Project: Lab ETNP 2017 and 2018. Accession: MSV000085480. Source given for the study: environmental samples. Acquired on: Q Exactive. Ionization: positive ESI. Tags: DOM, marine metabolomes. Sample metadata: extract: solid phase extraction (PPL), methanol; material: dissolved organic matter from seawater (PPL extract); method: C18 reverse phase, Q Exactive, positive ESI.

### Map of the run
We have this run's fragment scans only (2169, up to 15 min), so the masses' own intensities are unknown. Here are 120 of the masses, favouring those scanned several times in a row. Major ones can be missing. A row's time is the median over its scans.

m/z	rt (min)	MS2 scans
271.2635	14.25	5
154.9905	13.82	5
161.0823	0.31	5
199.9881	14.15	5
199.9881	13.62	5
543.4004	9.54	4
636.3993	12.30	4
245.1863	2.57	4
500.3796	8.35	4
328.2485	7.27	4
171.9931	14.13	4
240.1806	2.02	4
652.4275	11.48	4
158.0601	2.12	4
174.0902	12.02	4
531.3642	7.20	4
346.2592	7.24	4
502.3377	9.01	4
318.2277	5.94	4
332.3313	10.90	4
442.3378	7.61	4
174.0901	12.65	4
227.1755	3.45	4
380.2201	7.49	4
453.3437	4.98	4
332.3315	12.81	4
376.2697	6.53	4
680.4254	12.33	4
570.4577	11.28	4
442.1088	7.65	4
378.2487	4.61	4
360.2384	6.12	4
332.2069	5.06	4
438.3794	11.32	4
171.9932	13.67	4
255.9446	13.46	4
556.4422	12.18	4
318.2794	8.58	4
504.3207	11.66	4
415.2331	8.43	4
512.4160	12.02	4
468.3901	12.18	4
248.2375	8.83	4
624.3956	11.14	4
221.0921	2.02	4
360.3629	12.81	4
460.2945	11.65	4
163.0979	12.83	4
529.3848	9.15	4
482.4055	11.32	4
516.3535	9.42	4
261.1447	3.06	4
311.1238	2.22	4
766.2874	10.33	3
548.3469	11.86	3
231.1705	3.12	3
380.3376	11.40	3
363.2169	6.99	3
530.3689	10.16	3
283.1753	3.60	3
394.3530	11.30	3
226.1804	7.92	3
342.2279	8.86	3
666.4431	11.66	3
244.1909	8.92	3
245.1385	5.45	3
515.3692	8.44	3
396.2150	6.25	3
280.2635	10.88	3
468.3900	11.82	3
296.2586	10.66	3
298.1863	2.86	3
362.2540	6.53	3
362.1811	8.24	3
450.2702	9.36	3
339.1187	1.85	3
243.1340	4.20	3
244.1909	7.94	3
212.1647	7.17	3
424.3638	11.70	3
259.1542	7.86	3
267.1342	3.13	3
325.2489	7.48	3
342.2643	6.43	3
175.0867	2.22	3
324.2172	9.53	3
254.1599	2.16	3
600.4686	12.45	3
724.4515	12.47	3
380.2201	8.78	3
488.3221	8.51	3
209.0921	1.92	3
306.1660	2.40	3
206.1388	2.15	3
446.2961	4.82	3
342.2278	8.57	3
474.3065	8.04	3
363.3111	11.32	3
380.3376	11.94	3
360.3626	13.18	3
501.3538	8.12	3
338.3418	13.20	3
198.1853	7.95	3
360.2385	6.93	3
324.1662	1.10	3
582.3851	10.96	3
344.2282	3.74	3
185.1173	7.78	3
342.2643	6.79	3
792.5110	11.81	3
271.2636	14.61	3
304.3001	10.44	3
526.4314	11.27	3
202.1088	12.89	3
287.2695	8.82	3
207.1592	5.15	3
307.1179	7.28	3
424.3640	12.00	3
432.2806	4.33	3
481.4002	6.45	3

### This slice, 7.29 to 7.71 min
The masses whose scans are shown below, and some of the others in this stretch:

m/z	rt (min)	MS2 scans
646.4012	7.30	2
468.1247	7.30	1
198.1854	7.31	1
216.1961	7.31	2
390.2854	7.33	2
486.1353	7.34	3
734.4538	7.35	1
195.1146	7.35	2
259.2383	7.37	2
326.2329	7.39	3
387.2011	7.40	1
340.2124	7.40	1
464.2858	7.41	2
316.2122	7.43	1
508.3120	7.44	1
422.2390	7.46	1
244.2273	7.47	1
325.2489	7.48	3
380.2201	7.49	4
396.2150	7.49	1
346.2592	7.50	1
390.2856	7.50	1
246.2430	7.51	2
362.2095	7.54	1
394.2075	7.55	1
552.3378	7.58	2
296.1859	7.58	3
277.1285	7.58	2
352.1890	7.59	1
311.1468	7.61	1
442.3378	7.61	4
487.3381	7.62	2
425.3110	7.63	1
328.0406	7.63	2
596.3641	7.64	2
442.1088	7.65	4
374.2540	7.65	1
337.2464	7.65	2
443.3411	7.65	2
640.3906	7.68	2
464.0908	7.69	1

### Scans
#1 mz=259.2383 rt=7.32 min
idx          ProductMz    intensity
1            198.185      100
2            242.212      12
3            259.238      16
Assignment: C14H31N2O2+; most likely C14H30N2O2 as [M+H]+. No structure assigned.
Chance of each structure for C14H30N2O2 [M+H]+: 0.15 N-[2-(2-hydroxyethylamino)ethyl]decanamide, CCCCCCCCCC(=O)NCCNCCO; 0.85 none of these
Fragment ions: 198.185 C12H24NO+ (C2H7NO lost); 242.212 C14H28NO2+ (NH3 lost); 259.238 precursor

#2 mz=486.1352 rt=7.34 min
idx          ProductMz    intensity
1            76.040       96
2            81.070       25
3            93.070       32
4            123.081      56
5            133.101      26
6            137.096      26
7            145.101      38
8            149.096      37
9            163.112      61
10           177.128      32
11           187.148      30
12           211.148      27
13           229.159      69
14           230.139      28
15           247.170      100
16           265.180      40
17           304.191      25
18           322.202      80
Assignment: Low-mass fragments fit 163.112 C11H15O+, 149.096 C10H13O+, 145.101 C11H13+, 137.096 C9H13O+, 133.101 C10H13+, 123.081 C8H11O+, 93.070 C7H9+, 81.070 C6H9+, 76.040 C2H6NO2+.

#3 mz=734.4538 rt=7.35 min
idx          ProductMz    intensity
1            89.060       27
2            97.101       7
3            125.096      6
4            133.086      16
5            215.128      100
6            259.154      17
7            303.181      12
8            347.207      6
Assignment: C33H68NO16+; most likely C33H64O16 as [M+NH4]+. No structure assigned.
Fragment ions: 89.060 C4H9O2+; 97.101 C7H13+; 125.096 C8H13O+; 133.086 C6H13O3+; 215.128 C11H19O4+; 259.154 C13H23O5+; 303.181 C15H27O6+; 347.207 C17H31O7+

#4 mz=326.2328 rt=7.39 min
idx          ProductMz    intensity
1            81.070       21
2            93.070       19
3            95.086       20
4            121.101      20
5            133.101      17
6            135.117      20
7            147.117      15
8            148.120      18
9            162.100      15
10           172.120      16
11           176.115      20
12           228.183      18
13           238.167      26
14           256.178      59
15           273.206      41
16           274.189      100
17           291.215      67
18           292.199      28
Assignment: Composition C18H32NO4+; not identified further. A better scan would help confirm this. Much of the strong signal is not assigned to this ion.

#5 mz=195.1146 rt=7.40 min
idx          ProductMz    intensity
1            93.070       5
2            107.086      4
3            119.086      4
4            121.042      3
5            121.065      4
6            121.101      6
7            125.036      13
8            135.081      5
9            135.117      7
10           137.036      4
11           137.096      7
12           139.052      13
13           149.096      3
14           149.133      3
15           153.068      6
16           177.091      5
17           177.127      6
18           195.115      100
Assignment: [M+H]+ of C8H19O3P; a weak lead is Octylphosphonic acid, CCCCCCCCP(=O)(O)O or something close to it. Likely class: Organic phosphonic acids and derivatives.
Fragment ions: 93.070 C7H9+; 107.086 C8H11+; 125.036 C3H10O3P+ (C5H10 lost); 137.036 C4H10O3P+ (C4H10 lost); 139.052 C4H12O3P+ (C4H8 lost); 153.068 C5H14O3P+ (C3H6 lost); 195.115 precursor

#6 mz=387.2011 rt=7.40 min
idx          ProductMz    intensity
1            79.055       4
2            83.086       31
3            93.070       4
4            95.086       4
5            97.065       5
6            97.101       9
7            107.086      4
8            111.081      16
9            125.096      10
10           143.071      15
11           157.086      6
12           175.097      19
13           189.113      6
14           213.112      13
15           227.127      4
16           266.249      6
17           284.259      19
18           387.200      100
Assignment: Ion formula probably C19H31O8+.
Fragment ions: 79.055 C6H7+; 83.086 C6H11+; 93.070 C7H9+; 95.086 C7H11+; 97.065 C6H9O+; 97.101 C7H13+; 107.086 C8H11+; 111.081 C7H11O+; 125.096 C8H13O+; 143.071 C7H11O3+; 157.086 C8H13O3+; 175.097 C8H15O4+; 189.113 C9H17O4+; 213.112 C11H17O4+; 227.127 C12H19O4+; 387.200 precursor

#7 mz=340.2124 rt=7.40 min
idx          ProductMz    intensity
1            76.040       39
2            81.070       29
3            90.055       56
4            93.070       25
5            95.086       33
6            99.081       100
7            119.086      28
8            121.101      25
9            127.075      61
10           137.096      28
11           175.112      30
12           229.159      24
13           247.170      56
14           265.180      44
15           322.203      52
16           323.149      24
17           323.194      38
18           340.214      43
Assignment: Composition C18H30NO5+; not identified further.
Fragment ions: 76.040 C2H6NO2+; 81.070 C6H9+; 90.055 C3H8NO2+; 93.070 C7H9+; 95.086 C7H11+; 99.081 C6H11O+; 119.086 C9H11+; 121.101 C9H13+; 127.075 C7H11O2+; 137.096 C9H13O+; 175.112 C12H15O+; 229.159 C16H21O+; 247.170 C16H23O2+ (C2H7NO3 lost); 265.180 C16H25O3+ (C2H5NO2 lost); 322.203 C18H28NO4+ (H2O lost); 340.214 precursor

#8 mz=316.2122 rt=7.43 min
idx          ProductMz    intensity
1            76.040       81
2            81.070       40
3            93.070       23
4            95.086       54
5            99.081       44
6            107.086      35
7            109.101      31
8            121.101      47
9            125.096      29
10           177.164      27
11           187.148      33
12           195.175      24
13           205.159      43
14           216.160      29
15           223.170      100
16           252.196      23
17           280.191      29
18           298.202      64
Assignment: Composition C16H30NO5+; not identified further. Likely class: Carboxylic acids and derivatives.
Fragment ions: 76.040 C2H6NO2+; 81.070 C6H9+; 93.070 C7H9+; 95.086 C7H11+; 99.081 C6H11O+; 107.086 C8H11+; 109.101 C8H13+; 121.101 C9H13+; 125.096 C8H13O+; 177.164 C13H21+; 187.148 C14H19+; 195.175 C13H23O+; 205.159 C14H21O+; 216.160 C11H22NO3+; 223.170 C14H23O2+ (C2H7NO3 lost); 252.196 C15H26NO2+ (CH2O2 + H2O lost); 280.191 C16H26NO3+ (2 H2O lost); 298.202 C16H28NO4+ (H2O lost)

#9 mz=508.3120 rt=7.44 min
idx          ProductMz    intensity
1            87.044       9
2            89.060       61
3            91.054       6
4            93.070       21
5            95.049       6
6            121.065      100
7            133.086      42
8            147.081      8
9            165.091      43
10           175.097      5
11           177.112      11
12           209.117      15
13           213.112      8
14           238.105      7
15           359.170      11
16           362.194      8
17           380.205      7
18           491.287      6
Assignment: Likely OCCOCCOCCOCCOCCOCCOCCOCCOCCOc1ccccc1 (C24H42O10, [M+NH4]+). Likely class: Phenol ethers.
Chance of each structure for C24H42O10 [M+NH4]+: 0.75 OCCOCCOCCOCCOCCOCCOCCOCCOCCOc1ccccc1; 0.25 none of these
Fragment ions: 87.044 C4H7O2+; 89.060 C4H9O2+; 91.054 C7H7+; 93.070 C7H9+; 95.049 C6H7O+; 121.065 C8H9O+; 133.086 C6H13O3+; 147.081 C10H11O+; 165.091 C10H13O2+; 175.097 C8H15O4+; 177.112 C8H17O4+; 209.117 C12H17O3+; 213.112 C11H17O4+; 491.287 C24H43O10+ (NH3 lost)

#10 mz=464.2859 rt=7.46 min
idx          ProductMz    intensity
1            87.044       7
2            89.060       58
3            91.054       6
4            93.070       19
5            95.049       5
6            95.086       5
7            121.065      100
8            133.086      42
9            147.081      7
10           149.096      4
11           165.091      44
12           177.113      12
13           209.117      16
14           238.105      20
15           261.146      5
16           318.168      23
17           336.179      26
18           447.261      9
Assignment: [M+NH4]+ of C22H38O9; best candidate, uncertain: OCCOCCOCCOCCOCCOCCOCCOCCOc1ccccc1. Likely class: Phenol ethers.
Chance of each structure for C22H38O9 [M+NH4]+: 0.65 OCCOCCOCCOCCOCCOCCOCCOCCOc1ccccc1; 0.35 none of these
Fragment ions: 87.044 C4H7O2+; 89.060 C4H9O2+; 91.054 C7H7+; 93.070 C7H9+; 95.049 C6H7O+; 95.086 C7H11+; 121.065 C8H9O+; 133.086 C6H13O3+; 147.081 C10H11O+; 149.096 C10H13O+; 165.091 C10H13O2+; 177.113 C8H17O4+; 209.117 C12H17O3+

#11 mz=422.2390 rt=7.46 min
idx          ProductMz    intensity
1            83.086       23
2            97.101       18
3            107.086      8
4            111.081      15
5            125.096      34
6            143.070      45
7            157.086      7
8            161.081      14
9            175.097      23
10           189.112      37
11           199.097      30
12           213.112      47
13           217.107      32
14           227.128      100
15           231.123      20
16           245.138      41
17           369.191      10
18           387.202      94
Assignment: Ion formula probably C19H36NO9+.
Fragment ions: 83.086 C6H11+; 97.101 C7H13+; 107.086 C8H11+; 111.081 C7H11O+; 125.096 C8H13O+; 143.070 C7H11O3+; 157.086 C8H13O3+; 161.081 C7H13O4+; 175.097 C8H15O4+; 189.112 C9H17O4+; 199.097 C10H15O4+; 213.112 C11H17O4+; 217.107 C10H17O5+; 227.128 C12H19O4+; 231.123 C11H19O5+; 245.138 C12H21O5+; 369.191 C19H29O7+ (2 H2O + NH3 lost); 387.202 C19H31O8+ (H2O + NH3 lost)

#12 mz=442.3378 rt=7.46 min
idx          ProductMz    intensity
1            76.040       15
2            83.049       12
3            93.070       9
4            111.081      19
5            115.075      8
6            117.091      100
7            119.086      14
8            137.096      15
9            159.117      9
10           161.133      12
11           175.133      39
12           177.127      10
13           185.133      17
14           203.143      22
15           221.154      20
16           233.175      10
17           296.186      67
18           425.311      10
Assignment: [M+NH4]+ of C21H44O8; a weak lead is PPG (7), CC(O)COC(C)COC(C)COC(C)COC(C)COC(C)COC(C)CO or something close to it. Likely class: Organooxygen compounds.
Chance of each structure for C21H44O8 [M+NH4]+: 0.21 PPG (7), CC(O)COC(C)COC(C)COC(C)COC(C)COC(C)COC(C)CO; 0.05 OCCCOCCCOCCCOCCCOCCCOCCCOCCCO; 0.74 none of these
Fragment ions: 83.049 C5H7O+; 93.070 C7H9+; 111.081 C7H11O+; 115.075 C6H11O2+; 117.091 C6H13O2+; 119.086 C9H11+; 137.096 C9H13O+; 159.117 C12H15+; 161.133 C12H17+; 175.133 C9H19O3+; 177.127 C12H17O+; 185.133 C14H17+; 203.143 C14H19O+; 221.154 C14H21O2+; 233.175 C12H25O4+; 425.311 C21H45O8+ (NH3 lost)

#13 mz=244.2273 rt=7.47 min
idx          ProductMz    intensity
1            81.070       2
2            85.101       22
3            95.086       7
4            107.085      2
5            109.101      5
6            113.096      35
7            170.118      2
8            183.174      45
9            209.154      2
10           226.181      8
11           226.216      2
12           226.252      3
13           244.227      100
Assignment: Composition C14H30NO2+; not identified further.
Fragment ions: 81.070 C6H9+; 85.101 C6H13+; 95.086 C7H11+; 107.085 C8H11+; 109.101 C8H13+; 113.096 C7H13O+; 183.174 C12H23O+ (C2H7NO lost); 226.216 C14H28NO+ (H2O lost); 244.227 precursor

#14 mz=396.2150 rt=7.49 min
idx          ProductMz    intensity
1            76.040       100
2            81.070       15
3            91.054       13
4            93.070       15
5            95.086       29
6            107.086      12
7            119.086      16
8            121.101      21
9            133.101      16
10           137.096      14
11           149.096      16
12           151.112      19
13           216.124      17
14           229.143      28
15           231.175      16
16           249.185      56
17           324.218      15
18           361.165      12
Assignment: Low-mass fragments fit 151.112 C10H15O+, 149.096 C10H13O+, 137.096 C9H13O+, 133.101 C10H13+, 121.101 C9H13+, 119.086 C9H11+, 107.086 C8H11+, 95.086 C7H11+, 93.070 C7H9+, 91.054 C7H7+, 81.070 C6H9+, 76.040 C2H6NO2+. Formula candidates: C17H35NO7P+, score 0.39.

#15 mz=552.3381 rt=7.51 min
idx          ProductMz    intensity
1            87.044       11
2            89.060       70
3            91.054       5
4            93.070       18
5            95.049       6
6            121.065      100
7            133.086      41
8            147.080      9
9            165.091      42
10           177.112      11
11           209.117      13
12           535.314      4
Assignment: Likely OCCOCCOCCOCCOCCOCCOCCOCCOCCOCCOc1ccccc1 (C26H46O11, [M+NH4]+). Likely class: Phenol ethers.
Chance of each structure for C26H46O11 [M+NH4]+: 0.74 OCCOCCOCCOCCOCCOCCOCCOCCOCCOCCOc1ccccc1; 0.26 none of these
Fragment ions: 87.044 C4H7O2+; 89.060 C4H9O2+; 91.054 C7H7+; 93.070 C7H9+; 95.049 C6H7O+; 121.065 C8H9O+; 133.086 C6H13O3+; 147.080 C10H11O+; 165.091 C10H13O2+; 177.112 C8H17O4+; 209.117 C12H17O3+

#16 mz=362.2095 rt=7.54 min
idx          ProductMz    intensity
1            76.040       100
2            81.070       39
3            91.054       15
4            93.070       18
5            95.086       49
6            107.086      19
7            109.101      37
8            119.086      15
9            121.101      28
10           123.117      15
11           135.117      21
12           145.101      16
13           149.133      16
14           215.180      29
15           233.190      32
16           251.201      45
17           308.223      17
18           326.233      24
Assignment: Ion formula probably C22H29NNaO2+. This ion alone may not settle the call.
Fragment ions: 76.040 C2H6NO2+; 81.070 C6H9+; 91.054 C7H7+; 93.070 C7H9+; 95.086 C7H11+; 107.086 C8H11+; 109.101 C8H13+; 119.086 C9H11+; 121.101 C9H13+; 123.117 C9H15+; 135.117 C10H15+; 145.101 C11H13+; 149.133 C11H17+; 215.180 C16H23+; 233.190 C16H25O+; 251.201 C16H27O2+

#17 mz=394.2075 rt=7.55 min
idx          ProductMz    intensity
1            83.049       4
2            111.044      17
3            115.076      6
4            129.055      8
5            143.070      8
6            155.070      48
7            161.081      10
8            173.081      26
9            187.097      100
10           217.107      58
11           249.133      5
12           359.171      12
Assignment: C17H32NO9+; most likely C17H28O9 as [M+NH4]+. No structure assigned. Likely class: Carboxylic acids and derivatives.
Chance of each structure for C17H28O9 [M+NH4]+: 0.14 COC(=O)CCCCC(=O)OCCOCCOC(=O)CCCCC(=O)O (in silico); 0.86 none of these
Fragment ions: 83.049 C5H7O+; 111.044 C6H7O2+; 115.076 C6H11O2+; 129.055 C6H9O3+; 143.070 C7H11O3+; 155.070 C8H11O3+; 161.081 C7H13O4+; 173.081 C8H13O4+; 187.097 C9H15O4+; 217.107 C10H17O5+; 249.133 C11H21O6+; 359.171 C17H27O8+ (H2O + NH3 lost)

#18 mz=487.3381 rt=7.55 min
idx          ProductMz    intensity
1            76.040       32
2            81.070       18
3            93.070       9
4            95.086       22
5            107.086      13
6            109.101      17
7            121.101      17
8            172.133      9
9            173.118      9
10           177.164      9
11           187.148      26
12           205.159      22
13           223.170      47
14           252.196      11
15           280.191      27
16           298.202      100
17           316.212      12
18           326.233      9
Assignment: C25H47N2O7+; most likely C25H43NO7 as [M+NH4]+. No structure assigned. Likely class: Carboxylic acids and derivatives.
Fragment ions: 76.040 C2H6NO2+; 81.070 C6H9+; 93.070 C7H9+; 95.086 C7H11+; 107.086 C8H11+; 109.101 C8H13+; 121.101 C9H13+; 172.133 C9H18NO2+; 173.118 C9H17O3+; 177.164 C13H21+; 187.148 C14H19+; 205.159 C14H21O+; 223.170 C14H23O2+; 252.196 C15H26NO2+; 280.191 C16H26NO3+; 298.202 C16H28NO4+; 316.212 C16H30NO5+; 326.233 C18H32NO4+

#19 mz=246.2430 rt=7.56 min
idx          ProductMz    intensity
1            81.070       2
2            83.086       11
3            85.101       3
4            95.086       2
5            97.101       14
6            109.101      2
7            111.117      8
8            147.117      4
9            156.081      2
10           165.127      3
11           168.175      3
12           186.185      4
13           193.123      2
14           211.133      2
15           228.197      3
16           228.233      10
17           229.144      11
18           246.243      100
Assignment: Precursor loses H2O to 228.233. Low-mass fragments fit 85.101 C6H13+.

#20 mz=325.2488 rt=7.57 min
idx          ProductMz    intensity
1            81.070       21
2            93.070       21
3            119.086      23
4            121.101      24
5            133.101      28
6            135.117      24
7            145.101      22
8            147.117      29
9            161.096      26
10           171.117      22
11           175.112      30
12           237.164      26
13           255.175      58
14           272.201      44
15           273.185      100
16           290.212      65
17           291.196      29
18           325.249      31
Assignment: C18H33N2O3+; most likely C18H32N2O3 as [M+H]+. No structure assigned. A better scan would help confirm this.
Fragment ions: 81.070 C6H9+; 93.070 C7H9+; 119.086 C9H11+; 121.101 C9H13+; 133.101 C10H13+; 135.117 C10H15+; 145.101 C11H13+; 147.117 C11H15+; 161.096 C11H13O+; 171.117 C13H15+; 175.112 C12H15O+; 272.201 C18H26NO+ (2 H2O + NH3 lost); 290.212 C18H28NO2+ (H2O + NH3 lost); 325.249 precursor

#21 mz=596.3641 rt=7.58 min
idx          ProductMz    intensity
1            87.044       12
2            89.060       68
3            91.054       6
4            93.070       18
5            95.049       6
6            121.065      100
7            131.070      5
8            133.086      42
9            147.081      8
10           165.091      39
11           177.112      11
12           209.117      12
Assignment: Likely OCCOCCOCCOCCOCCOCCOCCOCCOCCOCCOCCOc1ccccc1 (C28H50O12, [M+NH4]+). Likely class: Phenol ethers.
Chance of each structure for C28H50O12 [M+NH4]+: 0.77 OCCOCCOCCOCCOCCOCCOCCOCCOCCOCCOCCOc1ccccc1; 0.23 none of these
Fragment ions: 87.044 C4H7O2+; 89.060 C4H9O2+; 91.054 C7H7+; 93.070 C7H9+; 95.049 C6H7O+; 121.065 C8H9O+; 131.070 C6H11O3+; 133.086 C6H13O3+; 147.081 C10H11O+; 165.091 C10H13O2+; 177.112 C8H17O4+; 209.117 C12H17O3+

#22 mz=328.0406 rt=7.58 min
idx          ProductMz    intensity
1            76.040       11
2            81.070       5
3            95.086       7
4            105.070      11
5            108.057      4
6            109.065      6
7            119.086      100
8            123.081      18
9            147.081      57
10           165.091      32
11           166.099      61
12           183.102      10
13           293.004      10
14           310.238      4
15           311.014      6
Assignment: Low-mass fragments fit 123.081 C8H11O+, 119.086 C9H11+, 109.065 C7H9O+, 105.070 C8H9+, 95.086 C7H11+, 81.070 C6H9+, 76.040 C2H6NO2+. Formula candidates: C14H15ClNO4S+, score 0.35.

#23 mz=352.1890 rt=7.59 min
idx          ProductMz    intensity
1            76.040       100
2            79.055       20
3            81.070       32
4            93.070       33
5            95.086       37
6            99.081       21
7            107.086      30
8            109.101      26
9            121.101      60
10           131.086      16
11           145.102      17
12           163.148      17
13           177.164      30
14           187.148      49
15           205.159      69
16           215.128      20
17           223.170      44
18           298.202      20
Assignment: Low-mass fragments fit 163.148 C12H19+, 145.102 C11H13+, 131.086 C10H11+, 121.101 C9H13+, 109.101 C8H13+, 107.086 C8H11+, 99.081 C6H11O+, 95.086 C7H11+, 93.070 C7H9+, 81.070 C6H9+, 79.055 C6H7+, 76.040 C2H6NO2+.

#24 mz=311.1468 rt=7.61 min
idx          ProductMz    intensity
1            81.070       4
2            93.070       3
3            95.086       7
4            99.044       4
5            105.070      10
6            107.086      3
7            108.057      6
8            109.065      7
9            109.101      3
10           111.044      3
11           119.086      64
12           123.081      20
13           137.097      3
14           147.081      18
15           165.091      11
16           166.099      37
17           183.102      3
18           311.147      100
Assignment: Composition C14H24NaO6+; not identified further. This ion alone may not settle the call.
Fragment ions: 81.070 C6H9+; 93.070 C7H9+; 95.086 C7H11+; 99.044 C5H7O2+; 105.070 C8H9+; 107.086 C8H11+; 109.065 C7H9O+; 109.101 C8H13+; 111.044 C6H7O2+; 119.086 C9H11+; 123.081 C8H11O+; 137.097 C9H13O+; 147.081 C10H11O+; 165.091 C10H13O2+; 166.099 C10H14O2+•; 183.102 C10H15O3+; 311.147 precursor

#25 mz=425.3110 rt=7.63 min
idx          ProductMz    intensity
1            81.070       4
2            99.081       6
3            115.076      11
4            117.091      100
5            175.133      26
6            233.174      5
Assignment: Appears at about the same time as scan 12, and the two masses fit one molecule, C21H44O8, as [M+NH4]+ there and [M+H]+ here. [M+H]+ of C21H44O8; probably PPG (7), CC(O)COC(C)COC(C)COC(C)COC(C)COC(C)COC(C)CO or a near isomer. Likely class: Organooxygen compounds.
Chance of each structure for C21H44O8 [M+H]+: 0.16 PPG (7), CC(O)COC(C)COC(C)COC(C)COC(C)COC(C)COC(C)CO; 0.05 OCCCOCCCOCCCOCCCOCCCOCCCOCCCO; 0.04 CC(O)COCC(C)OCC(C)OCC(C)OCC(C)OCC(C)OCC(C)O; 0.75 none of these
Fragment ions: 81.070 C6H9+; 99.081 C6H11O+; 115.076 C6H11O2+; 117.091 C6H13O2+; 175.133 C9H19O3+; 233.174 C12H25O4+

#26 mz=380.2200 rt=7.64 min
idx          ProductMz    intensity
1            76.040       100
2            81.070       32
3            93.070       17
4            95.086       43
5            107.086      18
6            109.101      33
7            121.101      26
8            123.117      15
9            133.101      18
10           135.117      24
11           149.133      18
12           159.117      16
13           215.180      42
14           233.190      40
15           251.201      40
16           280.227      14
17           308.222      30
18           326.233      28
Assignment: Formula candidates: C17H35NO6P+, score 0.63. Top candidate: [M+H]+ of C17H34NO6P. Assuming C17H35NO6P+: assigned product ions: 280.227 C17H30NO2+, 251.201 C16H27O2+, 233.190 C16H25O+, 215.180 C16H23+, 159.117 C12H15+, 149.133 C11H17+, 135.117 C10H15+, 133.101 C10H13+, 123.117 C9H15+, 121.101 C9H13+, 109.101 C8H13+, 107.086 C8H11+, 95.086 C7H11+, 93.070 C7H9+, 81.070 C6H9+, 76.040 C2H6NO2+.

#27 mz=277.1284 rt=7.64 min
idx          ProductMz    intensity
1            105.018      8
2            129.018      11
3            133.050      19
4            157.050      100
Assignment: Neutral formula C12H20O7 ([M+H]+); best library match Triethyl citrate, SMILES CCOC(=O)CC(O)(CC(=O)OCC)C(=O)OCC.
Fragment ions: 105.018 C3H5O4+; 129.018 C5H5O4+; 133.050 C5H9O4+; 157.050 C7H9O4+

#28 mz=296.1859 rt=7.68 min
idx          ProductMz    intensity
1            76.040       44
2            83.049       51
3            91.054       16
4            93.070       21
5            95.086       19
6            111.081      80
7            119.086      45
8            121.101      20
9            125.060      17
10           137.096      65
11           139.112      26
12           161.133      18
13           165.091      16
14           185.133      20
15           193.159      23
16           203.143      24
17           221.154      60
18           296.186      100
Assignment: Composition C16H26NO4+; not identified further. Likely class: Carboxylic acids and derivatives.
Fragment ions: 76.040 C2H6NO2+; 83.049 C5H7O+; 91.054 C7H7+; 93.070 C7H9+; 95.086 C7H11+; 111.081 C7H11O+; 119.086 C9H11+; 121.101 C9H13+; 125.060 C7H9O2+; 137.096 C9H13O+; 139.112 C9H15O+; 161.133 C12H17+; 165.091 C10H13O2+; 185.133 C14H17+; 193.159 C13H21O+; 203.143 C14H19O+ (C2H7NO3 lost); 221.154 C14H21O2+ (C2H5NO2 lost); 296.186 precursor

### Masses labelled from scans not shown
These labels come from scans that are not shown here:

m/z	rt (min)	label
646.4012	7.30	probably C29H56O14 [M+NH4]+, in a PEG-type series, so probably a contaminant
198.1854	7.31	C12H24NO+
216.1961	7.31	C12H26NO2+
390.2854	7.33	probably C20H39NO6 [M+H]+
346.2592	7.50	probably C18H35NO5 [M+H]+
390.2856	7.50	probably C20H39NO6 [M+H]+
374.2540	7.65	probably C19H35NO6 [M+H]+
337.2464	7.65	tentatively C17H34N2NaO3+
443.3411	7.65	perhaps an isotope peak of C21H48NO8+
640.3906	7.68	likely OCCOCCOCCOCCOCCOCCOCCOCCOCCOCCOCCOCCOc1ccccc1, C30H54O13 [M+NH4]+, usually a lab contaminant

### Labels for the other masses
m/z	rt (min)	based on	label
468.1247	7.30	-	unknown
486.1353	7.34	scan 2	unknown
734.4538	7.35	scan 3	probably C33H64O16 [M+NH4]+, in a PEG-type series, so probably a contaminant
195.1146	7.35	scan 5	tentatively Octylphosphonic acid or an isomer, C8H19O3P [M+H]+, usually a lab contaminant
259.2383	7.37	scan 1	probably C14H30N2O2 [M+H]+
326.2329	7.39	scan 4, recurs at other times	probably C18H32NO4+ (the spectrum may be mixed) (perhaps background, or a peak's tail)
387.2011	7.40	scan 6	tentatively C19H31O8+
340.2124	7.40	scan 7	C18H30NO5+
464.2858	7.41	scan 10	tentatively OCCOCCOCCOCCOCCOCCOCCOCCOc1ccccc1, C22H38O9 [M+NH4]+, usually a lab contaminant
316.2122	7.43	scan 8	C16H30NO5+
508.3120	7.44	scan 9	likely OCCOCCOCCOCCOCCOCCOCCOCCOCCOc1ccccc1, C24H42O10 [M+NH4]+, usually a lab contaminant
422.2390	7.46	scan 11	tentatively C19H36NO9+
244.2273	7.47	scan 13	C14H30NO2+
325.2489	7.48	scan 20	probably C18H32N2O3 [M+H]+
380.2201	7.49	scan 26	unknown
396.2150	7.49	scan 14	unknown
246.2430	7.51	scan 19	unknown
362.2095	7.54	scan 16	tentatively C22H29NNaO2+
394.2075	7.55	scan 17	probably C17H28O9 [M+NH4]+
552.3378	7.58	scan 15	likely OCCOCCOCCOCCOCCOCCOCCOCCOCCOCCOc1ccccc1, C26H46O11 [M+NH4]+, usually a lab contaminant
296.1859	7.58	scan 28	C16H26NO4+
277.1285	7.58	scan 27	putatively Triethyl citrate, C12H20O7 [M+H]+, usually a lab contaminant
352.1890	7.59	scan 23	unknown
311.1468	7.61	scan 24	probably C14H24NaO6+
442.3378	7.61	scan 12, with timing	probably [M+NH4]+ of the molecule that gives 425.3110 (likely PPG (7) or an isomer), usually a lab contaminant
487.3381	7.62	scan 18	probably C25H43NO7 [M+NH4]+
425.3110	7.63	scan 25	likely PPG (7) or an isomer, C21H44O8 [M+H]+, usually a lab contaminant
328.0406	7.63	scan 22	unknown
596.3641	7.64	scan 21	likely OCCOCCOCCOCCOCCOCCOCCOCCOCCOCCOCCOc1ccccc1, C28H50O12 [M+NH4]+, usually a lab contaminant
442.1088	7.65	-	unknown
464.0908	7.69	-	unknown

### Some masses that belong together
- At 7.63 min, 2 masses probably come from one molecule, likely PPG (7) or an isomer (C21H44O8), usually a lab contaminant: 425.3110 [M+H]+ and 442.3378 [M+NH4]+.